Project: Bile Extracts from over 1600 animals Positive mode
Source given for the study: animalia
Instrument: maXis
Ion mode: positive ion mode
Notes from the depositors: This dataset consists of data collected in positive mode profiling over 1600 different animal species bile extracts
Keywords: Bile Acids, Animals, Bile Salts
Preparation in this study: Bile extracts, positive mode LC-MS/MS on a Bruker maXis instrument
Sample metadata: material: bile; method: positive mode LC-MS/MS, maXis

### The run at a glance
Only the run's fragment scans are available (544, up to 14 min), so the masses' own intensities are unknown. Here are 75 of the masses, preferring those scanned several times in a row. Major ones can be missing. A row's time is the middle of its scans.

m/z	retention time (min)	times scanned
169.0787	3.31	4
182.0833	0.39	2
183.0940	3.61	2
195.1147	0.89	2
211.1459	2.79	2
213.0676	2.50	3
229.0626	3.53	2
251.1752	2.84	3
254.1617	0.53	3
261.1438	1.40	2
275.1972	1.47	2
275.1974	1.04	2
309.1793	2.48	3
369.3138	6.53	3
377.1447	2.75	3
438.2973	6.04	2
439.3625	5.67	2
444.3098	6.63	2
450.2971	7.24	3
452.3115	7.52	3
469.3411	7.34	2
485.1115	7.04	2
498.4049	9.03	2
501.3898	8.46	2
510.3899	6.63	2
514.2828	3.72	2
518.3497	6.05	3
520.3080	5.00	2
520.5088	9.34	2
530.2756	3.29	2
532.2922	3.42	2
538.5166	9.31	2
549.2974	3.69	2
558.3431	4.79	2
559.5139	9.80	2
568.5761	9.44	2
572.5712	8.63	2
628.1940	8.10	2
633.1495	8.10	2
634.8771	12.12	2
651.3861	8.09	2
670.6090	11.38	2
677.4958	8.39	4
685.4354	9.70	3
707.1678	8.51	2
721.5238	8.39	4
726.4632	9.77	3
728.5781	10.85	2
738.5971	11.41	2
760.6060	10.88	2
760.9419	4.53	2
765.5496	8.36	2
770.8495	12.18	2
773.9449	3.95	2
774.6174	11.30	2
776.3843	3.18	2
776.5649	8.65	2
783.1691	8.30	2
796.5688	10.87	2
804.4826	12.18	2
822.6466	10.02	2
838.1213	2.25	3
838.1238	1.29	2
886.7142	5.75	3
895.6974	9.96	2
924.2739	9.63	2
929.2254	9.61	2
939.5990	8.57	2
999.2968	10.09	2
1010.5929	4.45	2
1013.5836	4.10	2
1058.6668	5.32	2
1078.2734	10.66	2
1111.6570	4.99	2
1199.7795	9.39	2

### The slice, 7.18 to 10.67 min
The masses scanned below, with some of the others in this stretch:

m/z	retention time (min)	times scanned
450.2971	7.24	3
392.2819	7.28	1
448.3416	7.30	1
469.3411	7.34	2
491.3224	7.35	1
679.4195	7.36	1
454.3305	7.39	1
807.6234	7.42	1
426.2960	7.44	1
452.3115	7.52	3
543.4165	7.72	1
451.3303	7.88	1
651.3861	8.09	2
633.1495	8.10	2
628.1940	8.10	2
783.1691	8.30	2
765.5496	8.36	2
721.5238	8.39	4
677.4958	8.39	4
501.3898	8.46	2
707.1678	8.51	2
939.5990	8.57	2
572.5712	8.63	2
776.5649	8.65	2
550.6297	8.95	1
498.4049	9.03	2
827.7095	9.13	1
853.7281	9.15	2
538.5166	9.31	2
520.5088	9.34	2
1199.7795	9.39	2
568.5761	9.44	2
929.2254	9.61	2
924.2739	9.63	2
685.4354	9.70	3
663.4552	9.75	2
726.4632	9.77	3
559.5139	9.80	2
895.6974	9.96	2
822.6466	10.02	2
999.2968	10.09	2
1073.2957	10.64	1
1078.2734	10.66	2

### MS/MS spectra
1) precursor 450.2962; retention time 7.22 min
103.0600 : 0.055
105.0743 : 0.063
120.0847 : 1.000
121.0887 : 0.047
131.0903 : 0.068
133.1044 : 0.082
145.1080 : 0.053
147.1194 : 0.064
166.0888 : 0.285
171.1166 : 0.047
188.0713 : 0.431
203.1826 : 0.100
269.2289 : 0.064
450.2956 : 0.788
Ion formula C27H41NNaO3+; adduct and structure open. This ion alone may not settle the call. Much of the strong signal is not assigned to this ion.

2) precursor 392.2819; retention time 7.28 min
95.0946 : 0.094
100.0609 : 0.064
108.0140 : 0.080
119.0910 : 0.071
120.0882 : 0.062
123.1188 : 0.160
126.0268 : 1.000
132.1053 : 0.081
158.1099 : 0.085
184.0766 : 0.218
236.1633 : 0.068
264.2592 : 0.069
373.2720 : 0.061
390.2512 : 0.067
Ion formula probably C20H42NO4S+. Much of the strong signal is not assigned to this ion.

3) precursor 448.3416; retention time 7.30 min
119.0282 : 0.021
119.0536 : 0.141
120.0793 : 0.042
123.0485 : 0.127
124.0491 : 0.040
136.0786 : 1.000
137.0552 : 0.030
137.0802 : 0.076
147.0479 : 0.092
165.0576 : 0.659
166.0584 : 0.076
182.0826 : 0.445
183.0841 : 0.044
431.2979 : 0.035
Ion formula probably C27H46NO4+. This ion alone may not settle the call. Much of the strong signal is not assigned to this ion.

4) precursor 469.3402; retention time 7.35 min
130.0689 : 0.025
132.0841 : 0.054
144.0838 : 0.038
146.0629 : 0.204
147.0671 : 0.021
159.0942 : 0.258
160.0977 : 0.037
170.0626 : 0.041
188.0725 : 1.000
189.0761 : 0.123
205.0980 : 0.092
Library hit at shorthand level: FA 18:1 amide of tryptophan | C29H44N2O3 | [M+H]+. Class: N-acyl amide.
Fragment ions:
- m/z 205.0980 C11H13N2O2+
- m/z 188.0725 C11H10NO2+

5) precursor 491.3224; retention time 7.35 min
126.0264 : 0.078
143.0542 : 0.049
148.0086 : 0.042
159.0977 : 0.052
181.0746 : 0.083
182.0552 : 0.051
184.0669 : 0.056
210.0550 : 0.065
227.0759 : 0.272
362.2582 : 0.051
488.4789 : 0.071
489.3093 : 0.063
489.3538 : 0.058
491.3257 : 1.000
Elutes with scan 4, and together they fit one molecule, C29H44N2O3, as [M+H]+ there and [M+Na]+ here. So this ion is probably C29H44N2NaO3+.

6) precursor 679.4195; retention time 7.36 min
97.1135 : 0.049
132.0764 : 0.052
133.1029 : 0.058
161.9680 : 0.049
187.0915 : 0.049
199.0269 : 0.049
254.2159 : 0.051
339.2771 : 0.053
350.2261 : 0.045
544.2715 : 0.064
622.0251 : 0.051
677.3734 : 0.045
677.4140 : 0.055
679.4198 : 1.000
Ion formula probably C39H60NaO8+. A better scan would help confirm this.

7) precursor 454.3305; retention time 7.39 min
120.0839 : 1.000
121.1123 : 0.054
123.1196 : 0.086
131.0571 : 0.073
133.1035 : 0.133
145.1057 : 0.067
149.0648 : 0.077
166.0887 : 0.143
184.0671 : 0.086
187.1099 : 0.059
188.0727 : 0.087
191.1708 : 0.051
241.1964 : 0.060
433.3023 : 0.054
Likely formula C29H43NO3 ([M+H]+, ion C29H44NO3+). Much of the strong signal is not assigned to this ion.

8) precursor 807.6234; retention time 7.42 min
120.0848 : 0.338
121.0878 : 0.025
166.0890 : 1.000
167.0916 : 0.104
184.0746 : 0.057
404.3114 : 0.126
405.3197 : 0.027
Ion formula probably C50H83N2O6+. This ion alone may not settle the call. Much of the strong signal is not assigned to this ion.

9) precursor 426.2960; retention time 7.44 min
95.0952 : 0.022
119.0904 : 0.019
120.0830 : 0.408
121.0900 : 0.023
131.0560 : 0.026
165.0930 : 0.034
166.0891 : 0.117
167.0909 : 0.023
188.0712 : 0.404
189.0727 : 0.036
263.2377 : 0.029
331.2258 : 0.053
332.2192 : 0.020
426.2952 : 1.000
Likely Phe-C16:0, CCCCCCCCCCCCCCCC(=O)NC(Cc1ccccc1)C(=O)O or a close isomer (C25H41NO3, [M+Na]+). Class: Carboxylic acids and derivatives. This ion alone may not settle the call.
Fragment ions:
- m/z 426.2952 C25H41NNaO3+ (precursor)
- m/z 188.0712 C11H10NO2+
- m/z 165.0930 C10H13O2+
- m/z 120.0830 C8H10N+

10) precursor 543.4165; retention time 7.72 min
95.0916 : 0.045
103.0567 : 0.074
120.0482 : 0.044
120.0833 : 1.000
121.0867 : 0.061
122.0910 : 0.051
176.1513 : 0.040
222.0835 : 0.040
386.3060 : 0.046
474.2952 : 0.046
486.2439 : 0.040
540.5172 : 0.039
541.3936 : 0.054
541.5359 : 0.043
Ion formula probably C33H55N2O4+. Much of the strong signal is not assigned to this ion.

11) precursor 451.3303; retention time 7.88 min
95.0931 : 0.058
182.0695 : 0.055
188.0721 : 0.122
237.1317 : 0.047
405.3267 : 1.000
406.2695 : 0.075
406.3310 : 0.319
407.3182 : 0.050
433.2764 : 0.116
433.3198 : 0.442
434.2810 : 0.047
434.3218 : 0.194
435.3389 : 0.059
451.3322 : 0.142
Tentative formulas, best first: C24H43N4O4+ 0.15. Mass differences fit H2O to 433.3198, CH2O2 to 405.3267.

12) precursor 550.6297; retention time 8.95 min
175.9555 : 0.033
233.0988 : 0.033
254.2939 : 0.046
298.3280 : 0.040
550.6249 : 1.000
Ion formula probably C38H80N+. A better scan would help confirm this.

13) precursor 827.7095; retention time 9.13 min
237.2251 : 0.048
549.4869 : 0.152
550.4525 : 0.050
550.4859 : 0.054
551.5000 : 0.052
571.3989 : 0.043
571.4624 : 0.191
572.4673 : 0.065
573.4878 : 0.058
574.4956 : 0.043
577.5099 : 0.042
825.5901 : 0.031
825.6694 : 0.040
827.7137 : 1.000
Ion formula probably C53H95O6+.

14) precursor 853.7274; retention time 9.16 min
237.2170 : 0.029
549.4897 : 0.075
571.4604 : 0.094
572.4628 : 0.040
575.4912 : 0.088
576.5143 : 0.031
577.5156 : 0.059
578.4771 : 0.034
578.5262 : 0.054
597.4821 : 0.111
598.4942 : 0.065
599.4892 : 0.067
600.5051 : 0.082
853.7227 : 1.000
Ion formula probably C53H98NaO6+.
Fragment ions:
- m/z 853.7227 C53H98NaO6+ (precursor)
- m/z 597.4821 C37H66NaO4+
- m/z 237.2170 C14H30NaO+

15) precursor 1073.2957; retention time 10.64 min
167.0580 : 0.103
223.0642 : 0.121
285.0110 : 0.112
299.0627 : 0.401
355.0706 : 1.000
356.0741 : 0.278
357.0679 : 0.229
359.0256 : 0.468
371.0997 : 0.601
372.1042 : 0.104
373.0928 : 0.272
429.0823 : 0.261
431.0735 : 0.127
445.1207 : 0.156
Likely siloxane background ion.

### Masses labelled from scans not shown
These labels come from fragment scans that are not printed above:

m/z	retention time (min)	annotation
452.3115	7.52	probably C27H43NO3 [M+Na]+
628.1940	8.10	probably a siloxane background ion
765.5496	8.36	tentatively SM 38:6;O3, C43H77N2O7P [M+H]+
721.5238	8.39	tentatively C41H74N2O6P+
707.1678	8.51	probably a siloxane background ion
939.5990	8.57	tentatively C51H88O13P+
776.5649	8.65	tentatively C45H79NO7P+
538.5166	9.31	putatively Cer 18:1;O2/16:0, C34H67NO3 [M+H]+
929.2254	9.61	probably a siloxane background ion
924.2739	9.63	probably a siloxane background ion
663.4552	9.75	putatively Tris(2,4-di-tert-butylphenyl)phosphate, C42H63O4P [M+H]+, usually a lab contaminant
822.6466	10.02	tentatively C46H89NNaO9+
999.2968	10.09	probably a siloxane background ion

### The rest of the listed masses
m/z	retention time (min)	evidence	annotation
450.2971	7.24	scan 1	probably C27H41NNaO3+ (the spectrum may be mixed)
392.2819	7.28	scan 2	tentatively C20H42NO4S+ (the spectrum may be mixed)
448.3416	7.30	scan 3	tentatively C27H46NO4+ (the spectrum may be mixed)
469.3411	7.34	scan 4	putatively FA 18:1 amide of tryptophan, C29H44N2O3 [M+H]+
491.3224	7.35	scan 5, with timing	probably [M+Na]+ of the molecule that gives 469.3411 (putatively FA 18:1 amide of tryptophan)
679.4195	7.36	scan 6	tentatively C39H60NaO8+
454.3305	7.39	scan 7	probably C29H43NO3 [M+H]+ (the spectrum may be mixed)
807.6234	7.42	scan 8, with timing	probably [2M+H]+ of the molecule that gives 426.2960 (likely Phe-C16:0 or an isomer)
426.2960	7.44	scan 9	likely Phe-C16:0 or an isomer, C25H41NO3 [M+Na]+
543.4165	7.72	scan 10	tentatively C33H55N2O4+ (the spectrum may be mixed)
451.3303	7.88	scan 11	no label
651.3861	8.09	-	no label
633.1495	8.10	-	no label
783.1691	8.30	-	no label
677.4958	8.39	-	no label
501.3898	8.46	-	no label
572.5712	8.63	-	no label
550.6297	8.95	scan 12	tentatively C38H80N+
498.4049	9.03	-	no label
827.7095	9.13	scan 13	tentatively C53H95O6+
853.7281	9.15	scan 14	tentatively C53H98NaO6+
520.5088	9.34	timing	probably [M+H-H2O]+ of the molecule that gives 538.5166 (putatively Cer 18:1;O2/16:0)
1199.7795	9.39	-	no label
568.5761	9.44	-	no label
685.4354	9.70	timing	probably [M+Na]+ of the molecule that gives 663.4552 (putatively Tris(2,4-di-tert-butylphenyl)phosphate), usually a lab contaminant
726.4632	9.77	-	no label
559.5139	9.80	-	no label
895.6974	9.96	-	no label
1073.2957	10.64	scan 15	probably a siloxane background ion
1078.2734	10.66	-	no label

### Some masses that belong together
- At 7.34 min, 2 masses probably come from one molecule, putatively FA 18:1 amide of tryptophan (C29H44N2O3): 469.3411 [M+H]+ and 491.3224 [M+Na]+.
- At 7.44 min, 2 masses probably come from one molecule, likely Phe-C16:0 or an isomer (C25H41NO3): 426.2960 [M+Na]+ and 807.6234 [2M+H]+.
- At 9.31 min, 2 masses probably come from one molecule, putatively Cer 18:1;O2/16:0 (C34H67NO3): 538.5166 [M+H]+ and 520.5088 [M+H-H2O]+.
- At 9.75 min, 2 masses probably come from one molecule, putatively Tris(2,4-di-tert-butylphenyl)phosphate (C42H63O4P), usually a lab contaminant: 663.4552 [M+H]+ and 685.4354 [M+Na]+.